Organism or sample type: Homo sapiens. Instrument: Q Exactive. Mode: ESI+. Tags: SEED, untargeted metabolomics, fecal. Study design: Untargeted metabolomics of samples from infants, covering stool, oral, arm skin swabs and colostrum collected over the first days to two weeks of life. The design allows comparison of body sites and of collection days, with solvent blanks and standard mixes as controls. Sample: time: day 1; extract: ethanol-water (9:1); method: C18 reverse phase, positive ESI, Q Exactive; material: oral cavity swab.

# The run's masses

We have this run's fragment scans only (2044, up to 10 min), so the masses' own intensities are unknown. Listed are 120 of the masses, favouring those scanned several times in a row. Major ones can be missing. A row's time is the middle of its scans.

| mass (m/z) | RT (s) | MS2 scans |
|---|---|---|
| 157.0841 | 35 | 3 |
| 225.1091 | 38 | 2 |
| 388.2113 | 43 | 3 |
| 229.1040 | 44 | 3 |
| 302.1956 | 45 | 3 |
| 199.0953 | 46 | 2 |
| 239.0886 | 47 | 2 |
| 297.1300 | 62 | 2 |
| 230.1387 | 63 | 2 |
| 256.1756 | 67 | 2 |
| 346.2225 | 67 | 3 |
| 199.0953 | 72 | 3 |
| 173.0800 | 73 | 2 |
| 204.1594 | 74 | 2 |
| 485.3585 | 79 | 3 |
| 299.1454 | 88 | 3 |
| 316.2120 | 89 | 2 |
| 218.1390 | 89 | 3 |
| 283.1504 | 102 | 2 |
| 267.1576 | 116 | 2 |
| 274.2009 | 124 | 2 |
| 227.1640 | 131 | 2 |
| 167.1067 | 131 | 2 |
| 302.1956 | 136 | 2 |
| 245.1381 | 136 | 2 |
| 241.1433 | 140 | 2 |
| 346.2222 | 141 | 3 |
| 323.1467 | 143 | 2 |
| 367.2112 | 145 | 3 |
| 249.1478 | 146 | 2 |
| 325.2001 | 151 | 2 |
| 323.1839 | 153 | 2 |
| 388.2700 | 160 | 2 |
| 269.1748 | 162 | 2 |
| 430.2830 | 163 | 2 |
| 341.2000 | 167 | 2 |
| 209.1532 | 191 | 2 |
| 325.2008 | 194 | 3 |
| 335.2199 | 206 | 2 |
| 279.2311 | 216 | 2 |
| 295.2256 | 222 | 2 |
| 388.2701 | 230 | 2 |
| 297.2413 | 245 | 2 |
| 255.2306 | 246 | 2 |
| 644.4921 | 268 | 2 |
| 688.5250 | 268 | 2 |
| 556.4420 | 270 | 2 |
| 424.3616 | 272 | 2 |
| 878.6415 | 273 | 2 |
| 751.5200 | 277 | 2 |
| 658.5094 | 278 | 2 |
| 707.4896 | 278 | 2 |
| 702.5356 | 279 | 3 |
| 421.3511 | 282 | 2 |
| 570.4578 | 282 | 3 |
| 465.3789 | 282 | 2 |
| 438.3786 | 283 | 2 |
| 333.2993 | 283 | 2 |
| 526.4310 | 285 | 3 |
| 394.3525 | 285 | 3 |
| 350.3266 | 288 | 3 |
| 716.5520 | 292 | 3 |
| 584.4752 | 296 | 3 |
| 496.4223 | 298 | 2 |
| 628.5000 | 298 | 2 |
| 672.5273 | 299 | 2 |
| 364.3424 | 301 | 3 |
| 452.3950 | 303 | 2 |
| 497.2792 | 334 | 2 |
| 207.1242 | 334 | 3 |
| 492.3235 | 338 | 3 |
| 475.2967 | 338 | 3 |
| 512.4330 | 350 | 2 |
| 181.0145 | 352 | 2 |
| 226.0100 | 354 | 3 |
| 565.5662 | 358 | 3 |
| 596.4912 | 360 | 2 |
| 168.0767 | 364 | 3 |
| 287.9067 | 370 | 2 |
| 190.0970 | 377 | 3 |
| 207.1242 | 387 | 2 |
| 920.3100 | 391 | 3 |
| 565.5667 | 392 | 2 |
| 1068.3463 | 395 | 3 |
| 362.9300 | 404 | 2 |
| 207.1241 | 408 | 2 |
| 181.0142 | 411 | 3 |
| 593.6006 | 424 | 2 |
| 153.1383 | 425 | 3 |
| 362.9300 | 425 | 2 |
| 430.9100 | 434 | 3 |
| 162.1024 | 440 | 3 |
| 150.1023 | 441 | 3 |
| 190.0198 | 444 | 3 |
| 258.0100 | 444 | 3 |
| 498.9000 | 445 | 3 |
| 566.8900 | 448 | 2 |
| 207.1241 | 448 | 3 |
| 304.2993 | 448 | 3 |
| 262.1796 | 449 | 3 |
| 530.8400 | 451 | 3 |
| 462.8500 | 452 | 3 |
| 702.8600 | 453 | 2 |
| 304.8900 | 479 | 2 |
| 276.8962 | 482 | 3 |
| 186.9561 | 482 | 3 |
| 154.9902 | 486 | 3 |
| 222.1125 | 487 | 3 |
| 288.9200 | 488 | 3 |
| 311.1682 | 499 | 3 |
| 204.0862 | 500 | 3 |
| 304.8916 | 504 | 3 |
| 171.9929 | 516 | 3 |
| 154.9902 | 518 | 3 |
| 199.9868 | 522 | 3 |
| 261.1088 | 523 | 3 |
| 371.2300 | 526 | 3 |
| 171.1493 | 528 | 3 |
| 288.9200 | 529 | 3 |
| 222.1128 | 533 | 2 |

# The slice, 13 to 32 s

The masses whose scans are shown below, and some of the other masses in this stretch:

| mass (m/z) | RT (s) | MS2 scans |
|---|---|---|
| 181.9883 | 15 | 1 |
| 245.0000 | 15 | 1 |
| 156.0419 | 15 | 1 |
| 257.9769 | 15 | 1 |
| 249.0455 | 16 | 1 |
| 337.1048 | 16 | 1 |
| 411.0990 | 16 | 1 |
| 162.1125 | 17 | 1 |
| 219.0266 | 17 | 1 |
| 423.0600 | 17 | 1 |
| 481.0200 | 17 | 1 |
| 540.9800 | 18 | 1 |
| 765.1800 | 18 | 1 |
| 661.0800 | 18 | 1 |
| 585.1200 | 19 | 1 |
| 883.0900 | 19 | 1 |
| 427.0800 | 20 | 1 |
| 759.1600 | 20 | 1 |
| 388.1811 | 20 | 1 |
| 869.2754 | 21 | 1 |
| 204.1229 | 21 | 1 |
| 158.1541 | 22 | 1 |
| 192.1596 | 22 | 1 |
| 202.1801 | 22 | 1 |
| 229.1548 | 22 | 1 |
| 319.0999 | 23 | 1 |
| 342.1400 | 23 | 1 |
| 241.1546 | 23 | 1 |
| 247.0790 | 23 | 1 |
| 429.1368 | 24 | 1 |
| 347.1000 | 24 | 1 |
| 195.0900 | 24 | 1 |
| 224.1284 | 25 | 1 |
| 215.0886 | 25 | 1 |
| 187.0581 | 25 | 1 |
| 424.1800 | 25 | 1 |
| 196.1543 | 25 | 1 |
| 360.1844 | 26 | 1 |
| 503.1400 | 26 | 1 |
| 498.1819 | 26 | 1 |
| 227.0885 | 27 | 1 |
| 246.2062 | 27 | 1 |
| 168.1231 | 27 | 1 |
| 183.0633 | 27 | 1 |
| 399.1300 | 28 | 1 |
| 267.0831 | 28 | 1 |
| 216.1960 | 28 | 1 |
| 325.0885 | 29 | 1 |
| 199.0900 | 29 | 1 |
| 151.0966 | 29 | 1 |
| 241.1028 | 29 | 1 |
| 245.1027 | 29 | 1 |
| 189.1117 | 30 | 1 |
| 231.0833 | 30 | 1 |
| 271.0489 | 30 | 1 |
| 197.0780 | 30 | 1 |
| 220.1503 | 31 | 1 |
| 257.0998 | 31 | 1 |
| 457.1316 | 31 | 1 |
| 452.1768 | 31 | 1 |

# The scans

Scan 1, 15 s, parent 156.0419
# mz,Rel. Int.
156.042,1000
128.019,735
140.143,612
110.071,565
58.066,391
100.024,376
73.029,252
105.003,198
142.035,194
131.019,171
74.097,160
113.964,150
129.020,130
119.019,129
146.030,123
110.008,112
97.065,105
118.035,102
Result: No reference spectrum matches. No formula scored well. Losses from the precursor: H3PO4 to 58.066. By mass alone: 73.029 C3H5O2+, 58.066 C3H8N+.

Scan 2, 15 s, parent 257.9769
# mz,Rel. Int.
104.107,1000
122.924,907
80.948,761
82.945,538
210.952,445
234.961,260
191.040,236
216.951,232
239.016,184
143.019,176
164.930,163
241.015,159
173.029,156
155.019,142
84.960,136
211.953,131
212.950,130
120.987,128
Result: Likely inorganic or metal-containing ion. A better scan would help confirm this. Estimated probability 0.78.

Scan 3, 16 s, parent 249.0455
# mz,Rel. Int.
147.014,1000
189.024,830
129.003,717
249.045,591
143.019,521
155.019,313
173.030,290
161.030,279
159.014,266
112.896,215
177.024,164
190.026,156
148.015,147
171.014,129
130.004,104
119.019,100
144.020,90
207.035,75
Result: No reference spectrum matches. No formula scored well. Losses from the precursor: C2H4O2 to 189.024.

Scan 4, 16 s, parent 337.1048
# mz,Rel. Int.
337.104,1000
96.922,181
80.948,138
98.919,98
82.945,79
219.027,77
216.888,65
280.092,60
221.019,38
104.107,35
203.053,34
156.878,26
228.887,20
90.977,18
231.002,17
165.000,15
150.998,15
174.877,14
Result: Best ion formula, uncertain: C18H18NaO5+. Another ion of the same compound would help confirm this.

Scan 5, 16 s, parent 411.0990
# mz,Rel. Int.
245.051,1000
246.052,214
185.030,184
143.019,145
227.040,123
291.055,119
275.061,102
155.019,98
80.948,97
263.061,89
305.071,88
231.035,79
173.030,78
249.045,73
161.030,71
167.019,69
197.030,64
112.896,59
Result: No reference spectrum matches. Candidate ion formulas, none certain: C12H19N4O12+ 0.19.

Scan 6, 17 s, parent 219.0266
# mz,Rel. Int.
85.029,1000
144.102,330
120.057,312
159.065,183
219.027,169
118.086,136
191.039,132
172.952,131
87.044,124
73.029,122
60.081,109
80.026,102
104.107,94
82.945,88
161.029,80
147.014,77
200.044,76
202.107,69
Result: Best ion formula, uncertain: C6H12KO6+. A better scan would help confirm this. Estimated probability 0.76.
Assigned peaks: 219.027 = precursor | 87.044 = C4H7O2+ loss of C2H5KO4 | 85.029 = C4H5O2+ | 80.026 = C5H4O+• | 73.029 = C3H5O2+ loss of C3H7KO4

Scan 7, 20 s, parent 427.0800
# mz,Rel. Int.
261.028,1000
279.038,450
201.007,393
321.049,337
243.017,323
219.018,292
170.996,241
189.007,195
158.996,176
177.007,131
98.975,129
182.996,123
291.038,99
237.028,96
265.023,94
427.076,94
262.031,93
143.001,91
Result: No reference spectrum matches. Candidate ion formulas, none certain: C17H19N2O9S+ 0.68. If right, neutral C17H18N2O9S, [M+H]+. Under C17H19N2O9S+: fragment formulas: 321.049 C17H9N2O5+, 261.028 C6H13O9S+, 201.007 C4H9O7S+, 189.007 C3H9O7S+, 182.996 C4H7O6S+, 170.996 C3H7O6S+, 158.996 C2H7O6S+, 143.001 C2H7O5S+, 98.975 H3O4S+.

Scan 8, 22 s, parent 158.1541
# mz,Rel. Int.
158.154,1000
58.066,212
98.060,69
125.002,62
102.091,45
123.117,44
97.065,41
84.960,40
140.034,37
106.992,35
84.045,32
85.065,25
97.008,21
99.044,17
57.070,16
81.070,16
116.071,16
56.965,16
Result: Likely formula C9H19NO ([M+H]+, ion C9H20NO+). Estimated probability 0.83. Likely class: Piperidines.
Assigned peaks: 158.154 = precursor | 123.117 = C9H15+ loss of H2O + NH3 | 102.091 = C5H12NO+ loss of C4H8 | 85.065 = C5H9O+ loss of C4H11N | 81.070 = C6H9+ | 58.066 = C3H8N+ loss of C6H12O | 57.070 = C4H9+ loss of C5H11NO
Ranked candidates for C9H19NO [M+H]+: 38% 2,2,6,6-Tetramethyl-4-piperidinol, CC1(C)CC(O)CC(C)(C)N1 | 62% none of these

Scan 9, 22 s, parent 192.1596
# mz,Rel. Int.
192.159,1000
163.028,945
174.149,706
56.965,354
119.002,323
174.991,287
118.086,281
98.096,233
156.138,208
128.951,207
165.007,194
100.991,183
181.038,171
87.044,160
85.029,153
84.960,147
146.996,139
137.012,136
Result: Likely formula C9H21NO3 ([M+H]+, ion C9H22NO3+). Some main peaks are unassigned, so the spectrum may be mixed.

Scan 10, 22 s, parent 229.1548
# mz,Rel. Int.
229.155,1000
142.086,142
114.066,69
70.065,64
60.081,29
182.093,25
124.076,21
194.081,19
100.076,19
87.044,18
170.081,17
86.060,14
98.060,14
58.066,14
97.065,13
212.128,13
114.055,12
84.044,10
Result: Best ion formula, uncertain: C11H21N2O3+. Estimated probability 0.63.
Assigned peaks: 229.155 = precursor | 212.128 = C11H18NO3+ loss of NH3 | 182.093 = C10H14O3+• | 170.081 = C8H12NO3+ loss of C3H9N | 142.086 = C7H12NO2+ loss of C4H9NO | 124.076 = C7H10NO+ loss of C4H11NO2 | 114.055 = C5H8NO2+ loss of C6H13NO | 100.076 = C5H10NO+ loss of C6H11NO2 | 98.060 = C5H8NO+ loss of C6H13NO2 | 97.065 = C6H9O+ loss of C5H12N2O2 | 87.044 = C4H7O2+ loss of C7H14N2O | 86.060 = C4H8NO+ loss of C7H13NO2 | 84.044 = C4H6NO+ loss of C7H15NO2 | 70.065 = C4H8N+ loss of C7H13NO3 | 60.081 = C3H10N+ loss of C8H11NO3 | 58.066 = C3H8N+ loss of C8H13NO3

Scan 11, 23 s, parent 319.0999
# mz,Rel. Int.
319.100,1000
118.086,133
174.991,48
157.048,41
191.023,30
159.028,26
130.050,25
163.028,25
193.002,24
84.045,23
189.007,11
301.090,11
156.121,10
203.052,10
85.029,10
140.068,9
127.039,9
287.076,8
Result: Best ion formula, uncertain: C11H20NaO9+. A better scan would help confirm this.

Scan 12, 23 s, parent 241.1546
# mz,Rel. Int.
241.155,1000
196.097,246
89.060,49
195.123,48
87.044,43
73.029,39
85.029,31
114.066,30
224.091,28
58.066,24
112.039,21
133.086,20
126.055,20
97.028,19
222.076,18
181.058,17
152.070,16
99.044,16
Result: Best ion formula, uncertain: C12H21N2O3+. Estimated probability 0.78.
Assigned peaks: 241.155 = precursor | 196.097 = C10H14NO3+ loss of C2H7N | 152.070 = C8H10NO2+ loss of C4H11NO | 126.055 = C6H8NO2+ loss of C6H13NO | 112.039 = C5H6NO2+ loss of C7H15NO | 99.044 = C5H7O2+ loss of C7H14N2O | 97.028 = C5H5O2+ loss of C7H16N2O | 87.044 = C4H7O2+ loss of C8H14N2O | 85.029 = C4H5O2+ loss of C8H16N2O | 73.029 = C3H5O2+ loss of C9H16N2O | 58.066 = C3H8N+ loss of C9H13NO3

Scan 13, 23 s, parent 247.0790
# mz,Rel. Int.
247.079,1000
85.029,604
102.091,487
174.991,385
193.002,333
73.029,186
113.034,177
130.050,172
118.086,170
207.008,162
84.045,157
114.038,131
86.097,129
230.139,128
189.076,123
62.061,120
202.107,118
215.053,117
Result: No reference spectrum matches. No formula scored well. Losses from the precursor: CH4O to 215.053. By mass alone: 130.050 C5H8NO3+, 113.034 C4H5N2O2+, 85.029 C4H5O2+, 84.045 C4H6NO+, 73.029 C3H5O2+, 62.061 C2H8NO+. Possible markers: 84.045 (glutamate or glutamine fragment).

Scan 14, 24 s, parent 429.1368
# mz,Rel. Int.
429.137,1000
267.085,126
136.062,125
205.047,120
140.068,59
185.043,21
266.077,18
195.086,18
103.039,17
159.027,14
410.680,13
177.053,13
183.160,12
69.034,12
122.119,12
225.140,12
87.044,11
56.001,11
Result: [M+Na]+ of C17H26O11; a weak lead is COc1cc(C(O)C(O)CO)cc(OC)c1OC1OC(CO)C(O)C(O)C1O or something close to it. Estimated probability 0.65. Likely class: Organooxygen compounds.
Assigned peaks: 429.137 = precursor | 267.085 = C11H16NaO6+ loss of C6H10O5 | 266.077 = C11H15NaO6+• | 205.047 = C9H10NaO4+ | 195.086 = C7H15O6+ | 185.043 = C6H10NaO5+ | 177.053 = C8H10NaO3+ | 159.027 = C4H8NaO5+ | 103.039 = C4H7O3+ | 87.044 = C4H7O2+ | 69.034 = C4H5O+

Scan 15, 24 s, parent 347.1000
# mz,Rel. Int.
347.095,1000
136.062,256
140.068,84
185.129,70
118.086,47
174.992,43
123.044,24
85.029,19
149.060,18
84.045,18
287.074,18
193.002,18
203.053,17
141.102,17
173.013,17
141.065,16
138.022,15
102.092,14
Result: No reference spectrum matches. No formula scored well. By mass alone: 118.086 C5H12NO2+, 102.092 C5H12NO+, 85.029 C4H5O2+, 84.045 C4H6NO+.

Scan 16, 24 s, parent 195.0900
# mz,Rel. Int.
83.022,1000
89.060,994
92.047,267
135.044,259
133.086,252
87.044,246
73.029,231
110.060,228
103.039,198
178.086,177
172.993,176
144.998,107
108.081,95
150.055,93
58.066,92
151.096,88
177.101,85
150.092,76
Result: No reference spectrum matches. No formula scored well. By mass alone: 150.092 C9H12NO+, 89.060 C4H9O2+, 87.044 C4H7O2+, 73.029 C3H5O2+, 58.066 C3H8N+. Possible markers: 89.060 (polyethylene glycol unit).

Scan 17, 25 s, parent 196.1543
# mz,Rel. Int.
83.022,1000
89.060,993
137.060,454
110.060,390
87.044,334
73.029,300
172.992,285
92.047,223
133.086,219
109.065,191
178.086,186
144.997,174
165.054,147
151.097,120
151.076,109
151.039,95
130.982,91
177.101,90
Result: Best ion formula, uncertain: C8H22NO4+.

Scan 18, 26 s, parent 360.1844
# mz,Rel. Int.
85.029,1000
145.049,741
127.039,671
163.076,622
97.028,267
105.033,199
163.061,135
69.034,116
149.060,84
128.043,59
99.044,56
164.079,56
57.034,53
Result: Likely formula C13H26O10 ([M+NH4]+, ion C13H30NO10+). A better scan would help confirm this. Estimated probability 0.72.
Assigned peaks: 163.076 = C10H11O2+ | 163.061 = C6H11O5+ | 149.060 = C9H9O2+ | 145.049 = C6H9O4+ | 127.039 = C6H7O3+ | 105.033 = C7H5O+ | 99.044 = C5H7O2+ | 97.028 = C5H5O2+ | 85.029 = C4H5O2+ | 69.034 = C4H5O+ | 57.034 = C3H5O+

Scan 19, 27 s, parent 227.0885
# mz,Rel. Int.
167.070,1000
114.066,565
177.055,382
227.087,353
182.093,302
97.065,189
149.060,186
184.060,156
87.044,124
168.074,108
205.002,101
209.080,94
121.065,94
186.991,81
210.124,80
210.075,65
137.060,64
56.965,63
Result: Best ion formula, uncertain: C9H16NaO5+. Another ion of the same compound would help confirm this.

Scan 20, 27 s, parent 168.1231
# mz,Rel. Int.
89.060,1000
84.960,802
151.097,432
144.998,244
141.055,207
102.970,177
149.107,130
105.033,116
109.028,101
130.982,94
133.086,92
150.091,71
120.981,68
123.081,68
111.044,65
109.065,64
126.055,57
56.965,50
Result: Tentatively Triethylene glycol, OCCOCCOCCO (C6H14O4, [M+NH4]+). Some main peaks are unassigned, so the spectrum may be mixed.

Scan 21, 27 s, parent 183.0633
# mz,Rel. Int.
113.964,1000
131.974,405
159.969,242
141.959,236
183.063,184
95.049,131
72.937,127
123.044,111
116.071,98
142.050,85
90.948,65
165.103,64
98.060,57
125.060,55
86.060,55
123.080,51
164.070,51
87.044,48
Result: Ion formula C7H12NaO4+; adduct and structure open. Another ion of the same compound would help confirm this. Some main peaks are unassigned, so the spectrum may be mixed.

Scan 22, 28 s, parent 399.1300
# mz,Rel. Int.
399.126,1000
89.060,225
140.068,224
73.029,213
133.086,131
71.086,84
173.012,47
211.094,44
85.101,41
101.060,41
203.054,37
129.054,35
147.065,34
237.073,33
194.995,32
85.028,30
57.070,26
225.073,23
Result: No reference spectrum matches. No formula scored well. By mass alone: 89.060 C4H9O2+, 85.101 C6H13+, 85.028 C4H5O2+, 73.029 C3H5O2+, 71.086 C5H11+, 57.070 C4H9+. Possible markers: 89.060 (polyethylene glycol unit).

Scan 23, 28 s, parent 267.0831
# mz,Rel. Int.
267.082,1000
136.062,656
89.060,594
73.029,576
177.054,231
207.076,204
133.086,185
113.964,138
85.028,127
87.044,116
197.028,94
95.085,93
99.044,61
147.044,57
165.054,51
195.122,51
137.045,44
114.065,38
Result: Best ion formula, uncertain: C11H16NaO6+. A better scan would help confirm this. Estimated probability 0.71.
Assigned peaks: 267.082 = precursor | 177.054 = C10H9O3+ | 165.054 = C9H9O3+ | 147.044 = C9H7O2+ | 137.045 = C4H9O5+ loss of C7H7NaO | 133.086 = C6H13O3+ loss of C5H3NaO3 | 99.044 = C5H7O2+ loss of C6H9NaO4 | 95.085 = C7H11+ loss of C4H5NaO6 | 89.060 = C4H9O2+ loss of C7H7NaO4 | 87.044 = C4H7O2+ loss of C7H9NaO4 | 85.028 = C4H5O2+ loss of C7H11NaO4 | 73.029 = C3H5O2+ loss of C8H11NaO4

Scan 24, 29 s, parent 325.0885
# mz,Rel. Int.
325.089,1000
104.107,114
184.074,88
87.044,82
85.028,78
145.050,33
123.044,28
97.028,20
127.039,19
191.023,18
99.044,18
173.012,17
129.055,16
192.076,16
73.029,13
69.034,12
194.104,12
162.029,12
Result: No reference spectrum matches. No formula scored well. By mass alone: 129.055 C6H9O3+, 104.107 C5H14NO+, 87.044 C4H7O2+, 85.028 C4H5O2+, 73.029 C3H5O2+, 69.034 C4H5O+. Possible markers: 104.107 (choline).

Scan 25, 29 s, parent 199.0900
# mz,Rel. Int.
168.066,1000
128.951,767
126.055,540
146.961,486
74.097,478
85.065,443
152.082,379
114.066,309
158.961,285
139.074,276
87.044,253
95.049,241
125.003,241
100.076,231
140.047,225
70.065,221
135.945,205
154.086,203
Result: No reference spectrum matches. No formula scored well. By mass alone: 74.097 C4H12N+, 70.065 C4H8N+. Possible markers: 70.065 (proline immonium).

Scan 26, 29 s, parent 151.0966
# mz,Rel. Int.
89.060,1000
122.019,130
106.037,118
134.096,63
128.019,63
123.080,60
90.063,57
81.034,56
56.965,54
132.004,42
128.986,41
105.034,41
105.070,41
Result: Comes out with scan 20, and the two masses fit one molecule, C6H14O4, as [M+NH4]+ there and [M+H]+ here. The ion is then C6H15O4+.
Assigned peaks: 89.060 = C4H9O2+ loss of C2H6O2 | 81.034 = C5H5O+
Ranked candidates for C6H14O4 [M+H]+: 42% Triethylene glycol, OCCOCCOCCO | 3% 1-[2-(2-hydroxyethoxy)ethoxy]ethanol, CC(O)OCCOCCO | 55% none of these

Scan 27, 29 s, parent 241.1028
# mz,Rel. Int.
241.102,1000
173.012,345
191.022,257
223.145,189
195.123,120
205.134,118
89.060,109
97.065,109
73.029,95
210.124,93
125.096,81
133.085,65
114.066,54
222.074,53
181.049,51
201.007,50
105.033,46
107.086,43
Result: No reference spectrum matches. No formula scored well. By mass alone: 89.060 C4H9O2+, 73.029 C3H5O2+. Possible markers: 89.060 (polyethylene glycol unit).

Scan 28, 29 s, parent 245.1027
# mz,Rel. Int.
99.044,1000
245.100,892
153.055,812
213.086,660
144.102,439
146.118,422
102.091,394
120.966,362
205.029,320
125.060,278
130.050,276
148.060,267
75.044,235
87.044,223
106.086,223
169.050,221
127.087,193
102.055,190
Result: Ion formula C11H17O6+; adduct and structure open. A better scan would help confirm this.

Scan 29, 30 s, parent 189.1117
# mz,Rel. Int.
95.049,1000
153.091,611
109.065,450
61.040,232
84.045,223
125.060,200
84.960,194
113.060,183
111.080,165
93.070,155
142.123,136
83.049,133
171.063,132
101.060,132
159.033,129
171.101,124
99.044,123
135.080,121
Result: Likely formula C9H16O4 ([M+H]+, ion C9H17O4+). Estimated probability 0.80.
Assigned peaks: 171.101 = C9H15O3+ loss of H2O | 153.091 = C9H13O2+ loss of 2 H2O | 135.080 = C9H11O+ loss of 3 H2O | 125.060 = C7H9O2+ | 113.060 = C6H9O2+ loss of C3H8O2 | 111.080 = C7H11O+ loss of C2H6O3 | 109.065 = C7H9O+ | 101.060 = C5H9O2+ loss of C4H8O2 | 99.044 = C5H7O2+ loss of C4H10O2 | 95.049 = C6H7O+ | 93.070 = C7H9+ | 83.049 = C5H7O+ loss of C4H10O3

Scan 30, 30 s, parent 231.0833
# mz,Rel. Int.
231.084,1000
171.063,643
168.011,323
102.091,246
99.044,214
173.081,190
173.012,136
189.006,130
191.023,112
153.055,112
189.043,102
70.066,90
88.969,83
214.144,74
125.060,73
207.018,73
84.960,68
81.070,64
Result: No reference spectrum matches. No formula scored well. Losses from the precursor: C2H4O2 to 171.063. By mass alone: 81.070 C6H9+.

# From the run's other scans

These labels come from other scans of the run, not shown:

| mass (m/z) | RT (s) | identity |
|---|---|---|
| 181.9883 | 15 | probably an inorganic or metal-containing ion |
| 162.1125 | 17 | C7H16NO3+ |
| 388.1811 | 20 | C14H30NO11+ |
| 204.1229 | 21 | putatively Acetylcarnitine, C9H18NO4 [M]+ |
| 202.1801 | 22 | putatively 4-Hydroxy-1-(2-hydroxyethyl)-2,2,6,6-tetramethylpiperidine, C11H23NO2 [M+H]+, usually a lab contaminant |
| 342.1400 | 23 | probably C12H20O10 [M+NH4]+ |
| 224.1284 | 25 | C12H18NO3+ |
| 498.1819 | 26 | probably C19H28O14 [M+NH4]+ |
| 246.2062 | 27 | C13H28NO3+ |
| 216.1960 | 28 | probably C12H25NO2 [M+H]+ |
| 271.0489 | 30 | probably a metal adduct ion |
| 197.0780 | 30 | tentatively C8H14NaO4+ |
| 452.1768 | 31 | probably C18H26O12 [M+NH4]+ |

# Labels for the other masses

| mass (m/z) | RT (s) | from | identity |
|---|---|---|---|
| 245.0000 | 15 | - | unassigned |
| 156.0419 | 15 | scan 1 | unassigned |
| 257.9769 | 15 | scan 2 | probably an inorganic or metal-containing ion |
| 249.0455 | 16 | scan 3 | unassigned |
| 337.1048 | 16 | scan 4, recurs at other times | tentatively C18H18NaO5+ (perhaps background, or a peak's tail) |
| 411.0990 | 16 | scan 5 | unassigned |
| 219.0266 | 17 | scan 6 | tentatively C6H12KO6+ |
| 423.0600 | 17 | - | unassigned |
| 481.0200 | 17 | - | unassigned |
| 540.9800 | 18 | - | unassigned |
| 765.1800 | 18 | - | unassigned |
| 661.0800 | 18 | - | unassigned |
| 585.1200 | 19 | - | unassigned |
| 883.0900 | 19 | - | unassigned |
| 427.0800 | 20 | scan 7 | unassigned |
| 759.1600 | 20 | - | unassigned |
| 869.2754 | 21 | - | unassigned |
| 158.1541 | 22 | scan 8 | probably C9H19NO [M+H]+ |
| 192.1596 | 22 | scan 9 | probably C9H21NO3 [M+H]+ (the spectrum may be mixed) |
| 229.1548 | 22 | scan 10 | tentatively C11H21N2O3+ |
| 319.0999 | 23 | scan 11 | tentatively C11H20NaO9+ |
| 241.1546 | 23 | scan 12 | tentatively C12H21N2O3+ |
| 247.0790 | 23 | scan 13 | unassigned |
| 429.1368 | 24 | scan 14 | tentatively COc1cc(C(O)C(O)CO)cc(OC)c1OC1OC(CO)C(O)C(O)C1O or an isomer, C17H26O11 [M+Na]+ |
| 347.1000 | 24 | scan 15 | unassigned |
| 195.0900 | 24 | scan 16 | unassigned |
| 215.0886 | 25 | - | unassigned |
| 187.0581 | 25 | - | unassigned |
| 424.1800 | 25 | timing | probably [M+NH4]+ of the molecule that gives 429.1368 (C17H26O11) |
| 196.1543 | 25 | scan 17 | tentatively C8H22NO4+ |
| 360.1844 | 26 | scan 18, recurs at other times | probably C13H26O10 [M+NH4]+ (perhaps background, or a peak's tail) |
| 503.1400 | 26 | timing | probably [M+Na]+ of the molecule that gives 498.1819 (C19H28O14) |
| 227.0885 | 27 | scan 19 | tentatively C9H16NaO5+ |
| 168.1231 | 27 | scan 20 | tentatively Triethylene glycol, C6H14O4 [M+NH4]+ (the spectrum may be mixed), usually a lab contaminant |
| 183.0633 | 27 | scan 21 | probably C7H12NaO4+ (the spectrum may be mixed) |
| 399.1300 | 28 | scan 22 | unassigned |
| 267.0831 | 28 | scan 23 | tentatively C11H16NaO6+ |
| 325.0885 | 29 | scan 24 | unassigned |
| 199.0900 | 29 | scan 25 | unassigned |
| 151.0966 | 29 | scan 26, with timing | probably [M+H]+ of the molecule that gives 168.1231 (tentatively Triethylene glycol), usually a lab contaminant |
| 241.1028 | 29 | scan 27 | unassigned |
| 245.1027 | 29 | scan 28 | probably C11H17O6+ |
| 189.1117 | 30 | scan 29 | probably C9H16O4 [M+H]+ |
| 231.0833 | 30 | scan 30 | unassigned |
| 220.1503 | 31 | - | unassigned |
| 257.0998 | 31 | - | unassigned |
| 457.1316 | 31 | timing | probably [M+Na]+ of the molecule that gives 452.1768 (C18H26O12) |

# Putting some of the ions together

- At 24 s, 2 masses probably come from one molecule, tentatively COc1cc(C(O)C(O)CO)cc(OC)c1OC1OC(CO)C(O)C(O)C1O or an isomer (C17H26O11): 429.1368 [M+Na]+ and 424.1800 [M+NH4]+.
- At 26 s, 2 masses probably come from one molecule, C19H28O14: 498.1819 [M+NH4]+ and 503.1400 [M+Na]+.
- At 27 s, 2 masses probably come from one molecule, tentatively Triethylene glycol (C6H14O4), usually a lab contaminant: 168.1231 [M+NH4]+ and 151.0966 [M+H]+.
- At 31 s, 2 masses probably come from one molecule, C18H26O12: 452.1768 [M+NH4]+ and 457.1316 [M+Na]+.